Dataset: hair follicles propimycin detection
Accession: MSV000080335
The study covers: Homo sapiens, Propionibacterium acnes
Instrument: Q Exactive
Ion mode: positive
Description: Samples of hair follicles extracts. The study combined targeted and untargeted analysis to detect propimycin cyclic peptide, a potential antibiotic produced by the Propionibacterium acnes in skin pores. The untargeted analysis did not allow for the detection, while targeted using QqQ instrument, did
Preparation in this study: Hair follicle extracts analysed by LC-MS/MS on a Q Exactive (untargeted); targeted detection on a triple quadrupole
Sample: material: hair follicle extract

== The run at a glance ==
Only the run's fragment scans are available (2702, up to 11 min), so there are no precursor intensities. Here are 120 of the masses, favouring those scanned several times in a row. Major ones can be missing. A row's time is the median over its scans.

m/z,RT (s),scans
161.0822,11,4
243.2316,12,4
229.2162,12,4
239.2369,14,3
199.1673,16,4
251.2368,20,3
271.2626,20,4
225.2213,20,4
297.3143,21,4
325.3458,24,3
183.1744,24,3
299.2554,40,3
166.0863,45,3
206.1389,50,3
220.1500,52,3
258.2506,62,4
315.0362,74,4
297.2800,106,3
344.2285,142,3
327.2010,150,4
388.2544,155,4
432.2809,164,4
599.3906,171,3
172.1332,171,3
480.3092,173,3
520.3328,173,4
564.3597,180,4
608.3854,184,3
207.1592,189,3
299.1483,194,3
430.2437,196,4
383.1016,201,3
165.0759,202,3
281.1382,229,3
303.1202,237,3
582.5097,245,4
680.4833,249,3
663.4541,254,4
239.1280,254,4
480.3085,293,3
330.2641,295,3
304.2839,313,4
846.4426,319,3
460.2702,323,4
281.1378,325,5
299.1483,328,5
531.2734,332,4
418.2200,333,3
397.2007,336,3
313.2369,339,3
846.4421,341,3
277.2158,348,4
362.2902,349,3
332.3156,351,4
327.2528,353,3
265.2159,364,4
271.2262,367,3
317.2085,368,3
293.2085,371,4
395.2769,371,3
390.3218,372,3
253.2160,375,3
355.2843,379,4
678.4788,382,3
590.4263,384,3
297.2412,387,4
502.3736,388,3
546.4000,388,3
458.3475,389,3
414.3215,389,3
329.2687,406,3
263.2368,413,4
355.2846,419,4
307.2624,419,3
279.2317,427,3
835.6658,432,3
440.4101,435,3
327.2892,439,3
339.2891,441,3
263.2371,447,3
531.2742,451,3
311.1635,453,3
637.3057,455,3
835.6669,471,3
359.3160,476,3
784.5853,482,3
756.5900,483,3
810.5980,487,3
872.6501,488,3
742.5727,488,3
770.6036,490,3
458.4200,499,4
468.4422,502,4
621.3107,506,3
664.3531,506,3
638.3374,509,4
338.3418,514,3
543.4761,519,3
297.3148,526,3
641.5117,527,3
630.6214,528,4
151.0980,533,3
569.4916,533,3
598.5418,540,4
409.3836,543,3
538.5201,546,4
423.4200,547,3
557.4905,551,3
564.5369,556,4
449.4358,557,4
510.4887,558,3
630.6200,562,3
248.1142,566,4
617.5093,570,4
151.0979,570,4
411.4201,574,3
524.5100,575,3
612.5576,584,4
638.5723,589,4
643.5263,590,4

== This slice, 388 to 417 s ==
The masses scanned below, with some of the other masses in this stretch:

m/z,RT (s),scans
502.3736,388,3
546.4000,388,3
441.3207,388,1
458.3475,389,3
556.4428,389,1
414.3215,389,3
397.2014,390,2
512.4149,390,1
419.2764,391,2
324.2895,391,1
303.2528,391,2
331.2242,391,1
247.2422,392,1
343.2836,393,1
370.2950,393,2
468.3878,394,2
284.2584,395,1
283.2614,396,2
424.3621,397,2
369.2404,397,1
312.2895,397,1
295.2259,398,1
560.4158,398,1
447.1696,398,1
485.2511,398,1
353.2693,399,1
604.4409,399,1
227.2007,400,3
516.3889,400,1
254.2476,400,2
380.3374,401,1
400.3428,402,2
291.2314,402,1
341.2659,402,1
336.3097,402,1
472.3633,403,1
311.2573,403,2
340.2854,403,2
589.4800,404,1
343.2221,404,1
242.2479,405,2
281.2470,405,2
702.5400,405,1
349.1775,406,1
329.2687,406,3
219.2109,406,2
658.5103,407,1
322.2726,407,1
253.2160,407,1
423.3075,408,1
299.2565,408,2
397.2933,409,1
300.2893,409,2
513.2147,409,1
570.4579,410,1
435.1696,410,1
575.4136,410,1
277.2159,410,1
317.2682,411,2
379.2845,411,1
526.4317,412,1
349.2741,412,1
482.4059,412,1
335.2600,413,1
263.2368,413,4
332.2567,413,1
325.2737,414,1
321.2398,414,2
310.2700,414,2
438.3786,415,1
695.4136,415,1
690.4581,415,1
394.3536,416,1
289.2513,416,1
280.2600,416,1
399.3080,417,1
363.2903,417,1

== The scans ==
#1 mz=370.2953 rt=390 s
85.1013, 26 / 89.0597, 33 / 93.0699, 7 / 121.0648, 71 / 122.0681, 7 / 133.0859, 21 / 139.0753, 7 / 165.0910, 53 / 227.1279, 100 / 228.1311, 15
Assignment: Ion C21H40NO4+, likely [M+NH4]+ of C21H36O4; structure open. Confidence 0.99. Class: Phenol ethers.
Peak formulas, by exact mass:
- 85.1013 C6H13+
- 93.0699 C7H9+
- 121.0648 C8H9O+
- 139.0753 C8H11O2+
- 165.0910 C10H13O2+
- 227.1279 C12H19O4+
Ranked candidates for C21H36O4 [M+NH4]+:
- 0.29 CCCCCCC(C)(C)c1ccc(OCCOCCOCCO)cc1
- 0.71 not listed

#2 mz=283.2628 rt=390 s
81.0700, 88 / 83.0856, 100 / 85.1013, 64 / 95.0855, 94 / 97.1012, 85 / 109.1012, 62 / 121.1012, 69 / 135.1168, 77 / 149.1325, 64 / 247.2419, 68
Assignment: The ion is C18H35O2+. Confidence 1.00. Class: Fatty Acyls.
Peak formulas, by exact mass:
- 81.0700 C6H9+
- 83.0856 C6H11+
- 85.1013 C6H13+
- 95.0855 C7H11+
- 97.1012 C7H13+
- 109.1012 C8H13+
- 247.2419 C18H31+ (loss of 2 H2O)

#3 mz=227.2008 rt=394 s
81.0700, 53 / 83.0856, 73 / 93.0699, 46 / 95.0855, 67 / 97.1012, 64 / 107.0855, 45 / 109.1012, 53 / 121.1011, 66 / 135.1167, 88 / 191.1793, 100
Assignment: Ion C14H27O2+, likely [M+H]+ of C14H26O2; structure open. Confidence 0.95.
Peak formulas, by exact mass:
- 81.0700 C6H9+
- 83.0856 C6H11+
- 93.0699 C7H9+
- 95.0855 C7H11+
- 97.1012 C7H13+
- 107.0855 C8H11+
- 109.1012 C8H13+
- 191.1793 C14H23+ (loss of 2 H2O)
Ranked candidates:
- 0.13 delta-Tetradecalactone, CCCCCCCCCC1CCCC(=O)O1 as [M+H]+
- 0.07 gamma-Tetradecalactone, CCCCCCCCCCC1CCC(=O)O1 as [M+H]+
- 0.06 hydroxytetradecanoate, CCCCCCCCCCCC(O)CC(=O)O as [M+H-H2O]+
- 0.74 not listed

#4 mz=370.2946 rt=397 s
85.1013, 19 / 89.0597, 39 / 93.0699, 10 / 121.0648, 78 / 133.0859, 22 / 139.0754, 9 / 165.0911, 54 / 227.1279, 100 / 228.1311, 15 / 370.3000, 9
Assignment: Ion C21H40NO4+, likely [M+NH4]+ of C21H36O4; structure open. Confidence 0.96. Class: Phenol ethers.
Peak formulas, by exact mass:
- 85.1013 C6H13+
- 93.0699 C7H9+
- 121.0648 C8H9O+
- 139.0754 C8H11O2+
- 165.0911 C10H13O2+
- 227.1279 C12H19O4+
Ranked candidates for C21H36O4 [M+NH4]+:
- 0.29 CCCCCCC(C)(C)c1ccc(OCCOCCOCCO)cc1
- 0.71 not listed

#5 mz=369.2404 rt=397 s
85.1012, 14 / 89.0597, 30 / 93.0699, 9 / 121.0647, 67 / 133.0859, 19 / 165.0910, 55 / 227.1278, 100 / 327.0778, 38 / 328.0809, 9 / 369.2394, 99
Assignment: Fragments with one fitting formula: 93.0699 C7H9+, 89.0597 C4H9O2+, 85.1012 C6H13+. Commonly read as 89.0597 (polyethylene glycol unit), though other structures fit.

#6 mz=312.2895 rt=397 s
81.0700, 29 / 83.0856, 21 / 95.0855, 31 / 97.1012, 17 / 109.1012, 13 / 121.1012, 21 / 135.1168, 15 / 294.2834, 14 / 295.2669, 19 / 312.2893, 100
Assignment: The ion is C19H38NO2+. Confidence 1.00.
Peak formulas, by exact mass:
- 81.0700 C6H9+
- 83.0856 C6H11+
- 95.0855 C7H11+
- 97.1012 C7H13+
- 109.1012 C8H13+
- 312.2893 C19H38NO2+ (precursor)

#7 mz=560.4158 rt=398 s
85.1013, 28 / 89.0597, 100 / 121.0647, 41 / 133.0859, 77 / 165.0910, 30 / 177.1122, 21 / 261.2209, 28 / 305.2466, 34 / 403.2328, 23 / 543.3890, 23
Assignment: Ion C30H58NO8+, likely [M+NH4]+ of C30H54O8; structure open. Confidence 0.99.
Peak formulas, by exact mass:
- 85.1013 C6H13+
- 121.0647 C8H9O+
- 165.0910 C10H13O2+
- 261.2209 C18H29O+
- 305.2466 C20H33O2+
- 403.2328 C20H35O8+
- 543.3890 C30H55O8+ (loss of NH3)

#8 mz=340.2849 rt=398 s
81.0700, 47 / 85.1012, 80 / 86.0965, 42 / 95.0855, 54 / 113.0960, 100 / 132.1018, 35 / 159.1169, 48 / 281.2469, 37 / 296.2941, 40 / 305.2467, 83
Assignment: The ion is C20H38NO3+. Confidence 1.00.
Peak formulas, by exact mass:
- 81.0700 C6H9+
- 85.1012 C6H13+
- 95.0855 C7H11+
- 113.0960 C7H13O+
- 159.1169 C12H15+
- 281.2469 C18H33O2+ (loss of C2H5NO)
- 296.2941 C19H38NO+ (loss of CO2)
- 305.2467 C20H33O2+ (loss of H2O + NH3)

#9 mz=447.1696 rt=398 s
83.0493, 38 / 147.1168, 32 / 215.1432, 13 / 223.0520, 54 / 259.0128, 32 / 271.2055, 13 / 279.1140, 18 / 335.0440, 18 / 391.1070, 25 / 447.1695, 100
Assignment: Tentative composition C20H33O7P2+. Confidence 0.52.
Peak formulas, by exact mass:
- 83.0493 C5H7O+
- 147.1168 C11H15+
- 215.1432 C15H19O+
- 223.0520 C11H12O3P+
- 259.0128 C6H13O7P2+
- 271.2055 C19H27O+
- 279.1140 C15H20O3P+
- 335.0440 C12H17O7P2+
- 391.1070 C16H25O7P2+ (loss of C4H8)
- 447.1695 C20H33O7P2+ (precursor)

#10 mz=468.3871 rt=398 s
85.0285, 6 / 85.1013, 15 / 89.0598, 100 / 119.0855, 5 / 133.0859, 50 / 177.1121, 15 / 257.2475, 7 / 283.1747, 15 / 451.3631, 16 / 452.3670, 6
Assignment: Ion C24H54NO7+, likely [M+NH4]+ of C24H50O7; structure open. Confidence 0.80. Class: Organooxygen compounds.
Peak formulas, by exact mass:
- 85.0285 C4H5O2+
- 85.1013 C6H13+
- 119.0855 C9H11+
- 257.2475 C16H33O2+
- 283.1747 C12H27O7+
- 451.3631 C24H51O7+ (loss of NH3)
Ranked candidates for C24H50O7 [M+NH4]+:
- 0.34 Hexaethylene glycol monododecyl ether, CCCCCCCCCCCCOCCOCCOCCOCCOCCOCCO
- 0.05 CCCCCCCCCCC(C)OCCOCCOCCOCCOCCOCCO (in silico)
- 0.61 not listed

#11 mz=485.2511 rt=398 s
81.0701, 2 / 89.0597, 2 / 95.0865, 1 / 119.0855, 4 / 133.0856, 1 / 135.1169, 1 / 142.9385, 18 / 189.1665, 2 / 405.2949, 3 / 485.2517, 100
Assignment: Mass differences fit SO3 to 405.2949. Fragments with one fitting formula: 119.0855 C9H11+, 95.0865 C7H11+, 89.0597 C4H9O2+, 81.0701 C6H9+.

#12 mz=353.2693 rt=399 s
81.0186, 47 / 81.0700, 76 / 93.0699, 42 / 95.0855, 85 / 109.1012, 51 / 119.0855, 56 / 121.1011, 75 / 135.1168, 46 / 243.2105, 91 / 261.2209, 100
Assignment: A weak lead: MG 18:3, C21H36O4, [M+H]+. Confidence 0.50.
Peak formulas, by exact mass:
- 81.0700 C6H9+
- 93.0699 C7H9+
- 95.0855 C7H11+
- 109.1012 C8H13+
- 119.0855 C9H11+
- 243.2105 C18H27+
- 261.2209 C18H29O+ (loss of C3H8O3)

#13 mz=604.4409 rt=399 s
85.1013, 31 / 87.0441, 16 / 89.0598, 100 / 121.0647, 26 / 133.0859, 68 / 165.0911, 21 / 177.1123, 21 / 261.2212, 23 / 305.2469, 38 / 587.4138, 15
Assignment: Ion C32H62NO9+, likely [M+NH4]+ of C32H58O9; structure open. Confidence 0.76.
Peak formulas, by exact mass:
- 85.1013 C6H13+
- 87.0441 C4H7O2+
- 121.0647 C8H9O+
- 165.0911 C10H13O2+
- 261.2212 C18H29O+
- 305.2469 C20H33O2+
- 587.4138 C32H59O9+ (loss of NH3)

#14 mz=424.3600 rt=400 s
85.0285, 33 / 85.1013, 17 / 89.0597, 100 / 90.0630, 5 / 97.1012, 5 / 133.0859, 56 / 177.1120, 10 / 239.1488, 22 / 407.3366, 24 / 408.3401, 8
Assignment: [M+NH4]+ of C22H46O6; a weak lead is Laureth-5, CCCCCCCCCCCCOCCOCCOCCOCCOCCO or something close to it. Confidence 0.62. Class: Organooxygen compounds.
Peak formulas, by exact mass:
- 85.0285 C4H5O2+
- 85.1013 C6H13+
- 97.1012 C7H13+
- 239.1488 C10H23O6+
- 407.3366 C22H47O6+ (loss of NH3)

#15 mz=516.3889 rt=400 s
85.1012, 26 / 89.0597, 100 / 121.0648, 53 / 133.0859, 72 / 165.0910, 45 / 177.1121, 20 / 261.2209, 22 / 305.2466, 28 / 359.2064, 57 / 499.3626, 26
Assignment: [M+NH4]+ of C28H50O7; a weak lead is CCCCCCCCCCc1ccc(OCCOCCOCCOCCOCCOCCO)cc1 or something close to it. Confidence 0.52. Class: Benzene and substituted derivatives.
Peak formulas, by exact mass:
- 85.1012 C6H13+
- 121.0648 C8H9O+
- 165.0910 C10H13O2+
- 261.2209 C18H29O+
- 359.2064 C18H31O7+
- 499.3626 C28H51O7+ (loss of NH3)
Ranked candidates for C28H50O7 [M+NH4]+:
- 0.30 CCCCCCCCCCc1ccc(OCCOCCOCCOCCOCCOCCO)cc1
- 0.03 CCCCCCCC(C)(C)c1ccc(OCCOCCOCCOCCOCCOCCO)cc1 (in silico)
- 0.67 not listed

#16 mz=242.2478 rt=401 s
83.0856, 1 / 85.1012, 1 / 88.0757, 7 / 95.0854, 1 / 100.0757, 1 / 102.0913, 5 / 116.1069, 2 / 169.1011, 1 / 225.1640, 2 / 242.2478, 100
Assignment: Ion C15H32NO+, likely [M+H]+ of C15H31NO; structure open. Confidence 0.94. Class: Fatty Acyls.
Peak formulas, by exact mass:
- 83.0856 C6H11+
- 85.1012 C6H13+
- 88.0757 C4H10NO+
- 95.0854 C7H11+
- 100.0757 C5H10NO+
- 102.0913 C5H12NO+
- 116.1069 C6H14NO+
- 242.2478 C15H32NO+ (precursor)
Ranked candidates for C15H31NO [M+H]+:
- 0.45 Pentadecanamide, CCCCCCCCCCCCCCC(N)=O
- 0.55 not listed

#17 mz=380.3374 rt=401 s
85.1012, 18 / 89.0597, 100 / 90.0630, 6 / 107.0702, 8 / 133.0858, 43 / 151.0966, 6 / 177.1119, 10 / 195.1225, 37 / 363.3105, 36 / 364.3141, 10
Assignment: [M+NH4]+ of C20H42O5; probably 3,6,9,12-Tetraoxatetracosan-1-ol, CCCCCCCCCCCCOCCOCCOCCOCCO or a near isomer. Confidence 0.71. Class: Organooxygen compounds.
Peak formulas, by exact mass:
- 85.1012 C6H13+
- 107.0702 C4H11O3+
- 151.0966 C6H15O4+
- 195.1225 C8H19O5+
- 363.3105 C20H43O5+ (loss of NH3)

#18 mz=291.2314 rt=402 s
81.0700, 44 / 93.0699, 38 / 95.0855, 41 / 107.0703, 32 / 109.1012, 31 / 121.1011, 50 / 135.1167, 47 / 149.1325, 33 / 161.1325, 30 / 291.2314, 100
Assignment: The ion is C19H31O2+. Confidence 1.00.
Peak formulas, by exact mass:
- 81.0700 C6H9+
- 93.0699 C7H9+
- 95.0855 C7H11+
- 109.1012 C8H13+
- 161.1325 C12H17+
- 291.2314 C19H31O2+ (precursor)

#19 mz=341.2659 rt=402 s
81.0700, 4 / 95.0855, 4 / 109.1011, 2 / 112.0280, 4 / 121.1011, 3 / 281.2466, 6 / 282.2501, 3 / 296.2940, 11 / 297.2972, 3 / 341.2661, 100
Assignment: The ion is C18H38NaO4+. Confidence 0.97. Class: Organooxygen compounds. Another ion of the same compound would help confirm this.
Peak formulas, by exact mass:
- 81.0700 C6H9+
- 95.0855 C7H11+
- 109.1011 C8H13+
- 341.2661 C18H38NaO4+ (precursor)

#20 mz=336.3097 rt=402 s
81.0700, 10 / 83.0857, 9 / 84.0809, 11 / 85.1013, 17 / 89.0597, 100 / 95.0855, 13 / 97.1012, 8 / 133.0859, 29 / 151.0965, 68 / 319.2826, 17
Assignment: [M+NH4]+ of C18H38O4; probably Triethylene Glycol Monododecyl Ether, CCCCCCCCCCCCOCCOCCOCCO or a near isomer. Confidence 0.77.
Peak formulas, by exact mass:
- 81.0700 C6H9+
- 83.0857 C6H11+
- 85.1013 C6H13+
- 95.0855 C7H11+
- 97.1012 C7H13+
- 151.0965 C6H15O4+
- 319.2826 C18H39O4+ (loss of NH3)

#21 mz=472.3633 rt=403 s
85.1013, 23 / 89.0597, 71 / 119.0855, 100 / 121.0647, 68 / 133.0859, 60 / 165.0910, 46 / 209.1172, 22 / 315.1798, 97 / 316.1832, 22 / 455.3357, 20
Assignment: Ion C26H50NO6+, likely [M+NH4]+ of C26H46O6; structure open. Confidence 0.94. Class: Benzene and substituted derivatives.
Peak formulas, by exact mass:
- 85.1013 C6H13+
- 119.0855 C9H11+
- 121.0647 C8H9O+
- 165.0910 C10H13O2+
- 209.1172 C12H17O3+
- 315.1798 C16H27O6+
- 455.3357 C26H47O6+ (loss of NH3)
Ranked candidates for C26H46O6 [M+NH4]+:
- 0.07 CCCCCCCC(C)(C)c1ccc(OCCOCCOCCOCCOCCO)cc1 (in silico)
- 0.06 CCCCCCCCCCc1ccc(OCCOCCOCCOCCOCCO)cc1 (in silico)
- 0.87 not listed

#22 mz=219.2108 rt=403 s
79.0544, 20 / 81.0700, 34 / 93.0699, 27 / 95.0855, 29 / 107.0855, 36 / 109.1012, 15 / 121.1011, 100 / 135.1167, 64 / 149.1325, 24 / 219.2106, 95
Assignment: The ion is C16H27+. May be an in-source fragment. Confidence 0.99.
Peak formulas, by exact mass:
- 79.0544 C6H7+
- 81.0700 C6H9+
- 93.0699 C7H9+
- 95.0855 C7H11+
- 107.0855 C8H11+
- 109.1012 C8H13+
- 219.2106 C16H27+ (precursor)

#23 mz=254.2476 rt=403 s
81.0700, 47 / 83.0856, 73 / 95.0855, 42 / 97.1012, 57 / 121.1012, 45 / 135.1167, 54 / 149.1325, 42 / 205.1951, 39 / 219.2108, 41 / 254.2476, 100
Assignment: Ion C16H32NO+, likely [M+H]+ of C16H31NO; structure open. Confidence 0.72. Class: Fatty Acyls.
Peak formulas, by exact mass:
- 81.0700 C6H9+
- 83.0856 C6H11+
- 95.0855 C7H11+
- 97.1012 C7H13+
- 205.1951 C15H25+
- 219.2108 C16H27+ (loss of H2O + NH3)
- 254.2476 C16H32NO+ (precursor)

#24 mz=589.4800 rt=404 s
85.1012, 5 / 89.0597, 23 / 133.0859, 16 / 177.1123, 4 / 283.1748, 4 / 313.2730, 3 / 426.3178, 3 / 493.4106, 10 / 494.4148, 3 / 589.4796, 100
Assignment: Tentative composition C35H66NaO5+.
Peak formulas, by exact mass:
- 85.1012 C6H13+
- 313.2730 C19H37O3+
- 589.4796 C35H66NaO5+ (precursor)

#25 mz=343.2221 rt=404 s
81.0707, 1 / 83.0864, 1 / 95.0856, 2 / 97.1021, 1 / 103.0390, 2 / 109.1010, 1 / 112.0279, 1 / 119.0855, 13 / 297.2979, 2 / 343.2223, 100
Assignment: Ranked ion formulas (unconfirmed): C17H31N2O5+ 0.65. Top candidate: [M+H]+ of C17H30N2O5. Assuming C17H31N2O5+: fragment formulas: 119.0855 C9H11+, 109.1010 C8H13+, 103.0390 C4H7O3+, 97.1021 C7H13+, 95.0856 C7H11+, 83.0864 C6H11+, 81.0707 C6H9+.

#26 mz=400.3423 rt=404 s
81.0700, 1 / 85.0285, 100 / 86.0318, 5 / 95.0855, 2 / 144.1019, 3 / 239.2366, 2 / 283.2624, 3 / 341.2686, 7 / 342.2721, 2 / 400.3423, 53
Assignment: The ion is C23H46NO4+. Confidence 1.00. Class: Fatty Acyls.
Peak formulas, by exact mass:
- 85.0285 C4H5O2+
- 341.2686 C20H37O4+ (loss of C3H9N)
- 400.3423 C23H46NO4+ (precursor)

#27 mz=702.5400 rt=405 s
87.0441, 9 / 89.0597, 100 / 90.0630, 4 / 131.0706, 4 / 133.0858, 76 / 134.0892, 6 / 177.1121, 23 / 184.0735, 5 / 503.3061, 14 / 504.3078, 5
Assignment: Tentative composition C35H76NO12+. Confidence 0.58.
Peak formulas, by exact mass:
- 87.0441 C4H7O2+
- 89.0597 C4H9O2+
- 131.0706 C6H11O3+
- 133.0858 C6H13O3+
- 177.1121 C8H17O4+
- 503.3061 C22H47O12+
Ranked candidates for C35H72O12 [M+NH4]+:
- 0.41 CCCCCCCCCCCCCOCCOCCOCCOCCOCCOCCOCCOCCOCCOCCOCCO
- 0.59 not listed

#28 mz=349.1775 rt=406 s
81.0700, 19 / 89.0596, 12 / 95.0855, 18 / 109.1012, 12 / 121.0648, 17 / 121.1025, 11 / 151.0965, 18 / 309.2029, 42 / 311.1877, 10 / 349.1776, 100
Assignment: Tentative composition C18H30KO4+. This spectrum alone may not be enough to confirm it. Confidence 0.52.
Peak formulas, by exact mass:
- 81.0700 C6H9+
- 95.0855 C7H11+
- 109.1012 C8H13+
- 121.0648 C8H9O+
- 151.0965 C6H15O4+
- 349.1776 C18H30KO4+ (precursor)

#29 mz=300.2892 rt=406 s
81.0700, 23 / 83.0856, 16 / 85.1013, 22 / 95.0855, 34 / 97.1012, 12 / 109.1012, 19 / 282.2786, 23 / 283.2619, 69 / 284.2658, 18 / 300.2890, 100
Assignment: The ion is C18H38NO2+. Confidence 1.00. Class: Organonitrogen compounds.
Peak formulas, by exact mass:
- 81.0700 C6H9+
- 83.0856 C6H11+
- 85.1013 C6H13+
- 95.0855 C7H11+
- 97.1012 C7H13+
- 109.1012 C8H13+
- 282.2786 C18H36NO+ (loss of H2O)
- 283.2619 C18H35O2+ (loss of NH3)
- 300.2890 C18H38NO2+ (precursor)

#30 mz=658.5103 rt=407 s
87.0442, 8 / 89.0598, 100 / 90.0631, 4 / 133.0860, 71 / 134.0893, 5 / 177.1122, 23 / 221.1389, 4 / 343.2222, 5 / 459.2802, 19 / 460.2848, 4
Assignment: Ion C33H72NO11+, likely [M+NH4]+ of C33H68O11; structure open. Confidence 0.77. Class: Organooxygen compounds.
Peak formulas, by exact mass:
- 87.0442 C4H7O2+
- 89.0598 C4H9O2+
- 133.0860 C6H13O3+
- 177.1122 C8H17O4+
- 459.2802 C20H43O11+
Ranked candidates for C33H68O11 [M+NH4]+:
- 0.23 C13-Alcohol-10-ethoxylate, CCCCCCCCCCCCCOCCOCCOCCOCCOCCOCCOCCOCCOCCOCCO
- 0.20 CCCCCCCCCCCC(C)OCCOCCOCCOCCOCCOCCOCCOCCOCCOCCO
- 0.05 CC(C)CCCCCCCCCCOCCOCCOCCOCCOCCOCCOCCOCCOCCOCCO
- 0.52 not listed

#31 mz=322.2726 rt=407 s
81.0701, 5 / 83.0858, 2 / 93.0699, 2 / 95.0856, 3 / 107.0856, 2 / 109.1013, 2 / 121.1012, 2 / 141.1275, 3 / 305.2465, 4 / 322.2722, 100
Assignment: The ion is C20H36NO2+. Confidence 1.00.
Peak formulas, by exact mass:
- 81.0701 C6H9+
- 83.0858 C6H11+
- 93.0699 C7H9+
- 95.0856 C7H11+
- 107.0856 C8H11+
- 109.1013 C8H13+
- 141.1275 C9H17O+
- 305.2465 C20H33O2+ (loss of NH3)
- 322.2722 C20H36NO2+ (precursor)

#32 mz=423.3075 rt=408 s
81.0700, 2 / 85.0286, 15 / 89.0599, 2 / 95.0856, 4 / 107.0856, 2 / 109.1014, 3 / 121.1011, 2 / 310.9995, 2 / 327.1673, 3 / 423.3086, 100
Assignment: Fragments with one fitting formula: 109.1014 C8H13+, 107.0856 C8H11+, 95.0856 C7H11+, 89.0599 C4H9O2+, 85.0286 C4H5O2+, 81.0700 C6H9+.

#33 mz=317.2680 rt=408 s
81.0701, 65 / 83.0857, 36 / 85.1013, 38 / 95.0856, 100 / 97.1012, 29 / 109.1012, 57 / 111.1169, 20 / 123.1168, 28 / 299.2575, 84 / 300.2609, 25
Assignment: Lipid MG 15:0 (C18H36O4, [M+H]+); chains and positions are not fixed. Confidence 0.96.
Peak formulas, by exact mass:
- 81.0701 C6H9+
- 83.0857 C6H11+
- 85.1013 C6H13+
- 95.0856 C7H11+
- 97.1012 C7H13+
- 109.1012 C8H13+
- 111.1169 C8H15+
- 299.2575 C18H35O3+ (loss of H2O)

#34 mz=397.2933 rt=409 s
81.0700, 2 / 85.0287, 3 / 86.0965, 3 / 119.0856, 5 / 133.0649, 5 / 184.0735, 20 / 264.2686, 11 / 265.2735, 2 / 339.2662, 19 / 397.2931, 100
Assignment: Fragments with one fitting formula: 119.0856 C9H11+, 86.0965 C5H12N+, 85.0287 C4H5O2+, 81.0700 C6H9+.

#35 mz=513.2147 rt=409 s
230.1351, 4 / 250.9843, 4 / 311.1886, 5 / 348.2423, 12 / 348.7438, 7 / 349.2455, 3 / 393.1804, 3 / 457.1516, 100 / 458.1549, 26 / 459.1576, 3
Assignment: Ion C23H40NaO7P2+, likely [M+Na]+ of C23H40O7P2; structure open. Another ion of the same compound would help confirm this. Confidence 0.72.
Peak formulas, by exact mass:
- 250.9843 C5H10NaO6P2+
- 457.1516 C19H32NaO7P2+ (loss of C4H8)

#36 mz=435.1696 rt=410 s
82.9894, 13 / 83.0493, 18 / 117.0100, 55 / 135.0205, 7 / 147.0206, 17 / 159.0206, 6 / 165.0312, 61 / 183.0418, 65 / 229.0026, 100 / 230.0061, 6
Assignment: Ion C19H33O7P2+, likely [M+H]+ of C19H32O7P2; structure open. Confidence 0.94. Class: Benzene and substituted derivatives.
Peak formulas, by exact mass:
- 82.9894 H4O3P+
- 83.0493 C5H7O+
- 135.0205 C4H8O3P+
- 147.0206 C5H8O3P+
- 159.0206 C6H8O3P+
- 165.0312 C5H10O4P+
- 229.0026 C5H11O6P2+
Ranked candidates for C19H32O7P2 [M+H]+:
- 0.20 CC(C)(C)c1ccc(OP2OCC(CO)(COP(O)O)CO2)c(C(C)(C)C)c1 (in silico)
- 0.80 not listed

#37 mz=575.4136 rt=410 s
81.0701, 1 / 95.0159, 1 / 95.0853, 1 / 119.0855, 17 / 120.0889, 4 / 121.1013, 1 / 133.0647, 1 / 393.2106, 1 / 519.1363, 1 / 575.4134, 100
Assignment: Ion C29H60NaO9+, likely [M+Na]+ of C29H60O9; structure open. Confidence 0.90. Class: Organooxygen compounds. Another ion of the same compound would help confirm this.
Peak formulas, by exact mass:
- 119.0855 C9H11+
- 133.0647 C9H9O+
- 575.4134 C29H60NaO9+ (precursor)

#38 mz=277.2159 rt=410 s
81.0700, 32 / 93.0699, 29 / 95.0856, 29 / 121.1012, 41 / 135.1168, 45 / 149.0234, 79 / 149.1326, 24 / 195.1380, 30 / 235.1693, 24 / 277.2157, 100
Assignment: The ion is C18H29O2+. Confidence 1.00. Class: Fatty Acyls.
Peak formulas, by exact mass:
- 81.0700 C6H9+
- 93.0699 C7H9+
- 95.0856 C7H11+
- 195.1380 C12H19O2+ (loss of C6H10)
- 235.1693 C15H23O2+ (loss of C3H6)
- 277.2157 C18H29O2+ (precursor)

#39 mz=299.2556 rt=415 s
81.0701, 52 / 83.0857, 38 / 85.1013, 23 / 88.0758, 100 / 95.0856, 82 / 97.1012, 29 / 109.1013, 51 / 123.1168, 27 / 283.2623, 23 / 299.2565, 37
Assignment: Elutes with scan 33, and together they fit one molecule, C18H36O4, as [M+H]+ there and [M+H-H2O]+ here. So this ion is probably C18H35O3+.
Peak formulas, by exact mass:
- 81.0701 C6H9+
- 83.0857 C6H11+
- 85.1013 C6H13+
- 95.0856 C7H11+
- 97.1012 C7H13+
- 109.1013 C8H13+
- 299.2565 C18H35O3+ (precursor)

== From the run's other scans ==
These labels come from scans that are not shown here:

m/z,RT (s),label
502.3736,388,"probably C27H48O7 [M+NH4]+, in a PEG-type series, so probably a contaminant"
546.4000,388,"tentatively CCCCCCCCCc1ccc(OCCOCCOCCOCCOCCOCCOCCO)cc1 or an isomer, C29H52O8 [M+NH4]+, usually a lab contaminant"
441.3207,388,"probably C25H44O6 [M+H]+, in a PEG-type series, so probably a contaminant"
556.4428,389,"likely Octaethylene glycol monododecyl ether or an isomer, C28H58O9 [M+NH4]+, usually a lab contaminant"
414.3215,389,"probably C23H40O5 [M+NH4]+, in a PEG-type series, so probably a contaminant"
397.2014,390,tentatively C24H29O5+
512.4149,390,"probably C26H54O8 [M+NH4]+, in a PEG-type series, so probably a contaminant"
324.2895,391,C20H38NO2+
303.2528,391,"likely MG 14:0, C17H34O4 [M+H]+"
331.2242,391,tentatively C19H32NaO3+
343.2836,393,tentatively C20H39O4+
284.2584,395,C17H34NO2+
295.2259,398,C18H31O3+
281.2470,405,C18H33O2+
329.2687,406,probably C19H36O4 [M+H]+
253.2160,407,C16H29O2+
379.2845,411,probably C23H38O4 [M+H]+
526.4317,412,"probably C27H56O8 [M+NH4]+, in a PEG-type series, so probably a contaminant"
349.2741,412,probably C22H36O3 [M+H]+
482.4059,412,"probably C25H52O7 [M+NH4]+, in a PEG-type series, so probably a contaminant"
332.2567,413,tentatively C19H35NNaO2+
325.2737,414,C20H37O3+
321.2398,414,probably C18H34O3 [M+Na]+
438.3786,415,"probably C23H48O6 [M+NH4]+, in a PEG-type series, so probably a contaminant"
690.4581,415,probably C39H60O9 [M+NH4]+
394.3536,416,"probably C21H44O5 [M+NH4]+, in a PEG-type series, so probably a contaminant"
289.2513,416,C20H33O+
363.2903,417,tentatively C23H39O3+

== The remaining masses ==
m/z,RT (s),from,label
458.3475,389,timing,"probably [M+NH4]+ of the molecule that gives 441.3207 (C25H44O6), in a PEG-type series, so probably a contaminant"
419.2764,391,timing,"probably [M+Na]+ of the molecule that gives 414.3215 (C23H40O5), in a PEG-type series, so probably a contaminant"
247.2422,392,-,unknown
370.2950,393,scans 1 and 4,"probably C21H36O4 [M+NH4]+, in a PEG-type series, so probably a contaminant"
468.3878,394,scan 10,"probably C24H50O7 [M+NH4]+, in a PEG-type series, so probably a contaminant"
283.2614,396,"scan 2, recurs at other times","C18H35O2+ (perhaps background, or a peak's tail)"
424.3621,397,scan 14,"tentatively Laureth-5 or an isomer, C22H46O6 [M+NH4]+, usually a lab contaminant"
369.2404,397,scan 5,unknown
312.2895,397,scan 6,C19H38NO2+
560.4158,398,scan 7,probably C30H54O8 [M+NH4]+
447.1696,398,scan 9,tentatively C20H33O7P2+
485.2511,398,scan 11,unknown
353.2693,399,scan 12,"tentatively MG 18:3, C21H36O4 [M+H]+"
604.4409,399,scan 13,probably C32H58O9 [M+NH4]+
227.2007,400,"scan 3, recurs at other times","probably C14H26O2 [M+H]+ (perhaps background, or a peak's tail)"
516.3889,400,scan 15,"tentatively CCCCCCCCCCc1ccc(OCCOCCOCCOCCOCCOCCO)cc1 or an isomer, C28H50O7 [M+NH4]+, usually a lab contaminant"
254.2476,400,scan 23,probably C16H31NO [M+H]+
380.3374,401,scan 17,"likely 3,6,9,12-Tetraoxatetracosan-1-ol or an isomer, C20H42O5 [M+NH4]+, usually a lab contaminant"
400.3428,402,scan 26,C23H46NO4+
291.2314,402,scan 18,C19H31O2+
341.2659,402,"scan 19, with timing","probably [M+Na]+ of the molecule that gives 336.3097 (likely Triethylene Glycol Monododecyl Ether or an isomer), usually a lab contaminant"
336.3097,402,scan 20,"likely Triethylene Glycol Monododecyl Ether or an isomer, C18H38O4 [M+NH4]+, usually a lab contaminant"
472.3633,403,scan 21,probably C26H46O6 [M+NH4]+
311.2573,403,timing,probably [M+H-H2O]+ of the molecule that gives 329.2687 (C19H36O4)
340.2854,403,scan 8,C20H38NO3+
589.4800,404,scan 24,tentatively C35H66NaO5+
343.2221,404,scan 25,unknown
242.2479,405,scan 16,probably C15H31NO [M+H]+
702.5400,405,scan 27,tentatively C35H76NO12+
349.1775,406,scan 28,tentatively C18H30KO4+
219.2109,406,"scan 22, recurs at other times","C16H27+ (perhaps background, or a peak's tail)"
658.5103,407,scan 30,probably C33H68O11 [M+NH4]+
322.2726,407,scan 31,C20H36NO2+
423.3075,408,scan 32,unknown
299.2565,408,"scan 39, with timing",probably [M+H-H2O]+ of the molecule that gives 317.2682 (MG 15:0)
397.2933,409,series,"probably a PEG-type polymer or detergent, one of a series with steps of C2H4O"
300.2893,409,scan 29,C18H38NO2+
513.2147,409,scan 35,probably C23H40O7P2 [M+Na]+
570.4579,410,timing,probably [M+NH4]+ of the molecule that gives 575.4136 (C29H60O9)
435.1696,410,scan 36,probably C19H32O7P2 [M+H]+
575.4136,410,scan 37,probably C29H60O9 [M+Na]+
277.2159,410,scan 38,C18H29O2+
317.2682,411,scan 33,"MG 15:0, C18H36O4 [M+H]+"
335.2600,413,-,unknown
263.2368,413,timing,probably [M+H-2H2O]+ of the molecule that gives 321.2398 (C18H34O3)
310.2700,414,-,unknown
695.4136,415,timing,probably [M+Na]+ of the molecule that gives 690.4581 (C39H60O9)
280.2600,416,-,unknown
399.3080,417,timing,"probably [M+Na]+ of the molecule that gives 394.3536 (C21H44O5), in a PEG-type series, so probably a contaminant"

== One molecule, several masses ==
- At 388 s, 2 masses probably come from one molecule, C25H44O6, in a PEG-type series, so probably a contaminant: 441.3207 [M+H]+ and 458.3475 [M+NH4]+.
- At 389 s, 2 masses probably come from one molecule, C23H40O5, in a PEG-type series, so probably a contaminant: 414.3215 [M+NH4]+ and 419.2764 [M+Na]+.
- At 402 s, 2 masses probably come from one molecule, likely Triethylene Glycol Monododecyl Ether or an isomer (C18H38O4), usually a lab contaminant: 336.3097 [M+NH4]+ and 341.2659 [M+Na]+.
- At 406 s, 2 masses probably come from one molecule, C19H36O4: 329.2687 [M+H]+ and 311.2573 [M+H-H2O]+.
- At 410 s, 2 masses probably come from one molecule, C29H60O9: 575.4136 [M+Na]+ and 570.4579 [M+NH4]+.
- At 411 s, 2 masses probably come from one molecule, MG 15:0 (C18H36O4): 317.2682 [M+H]+ and 299.2565 [M+H-H2O]+.
- At 414 s, 2 masses probably come from one molecule, C18H34O3: 321.2398 [M+Na]+ and 263.2368 [M+H-2H2O]+.
- At 415 s, 2 masses probably come from one molecule, C39H60O9: 690.4581 [M+NH4]+ and 695.4136 [M+Na]+.
- At 416 s, 2 masses probably come from one molecule, C21H44O5, in a PEG-type series, so probably a contaminant: 394.3536 [M+NH4]+ and 399.3080 [M+Na]+.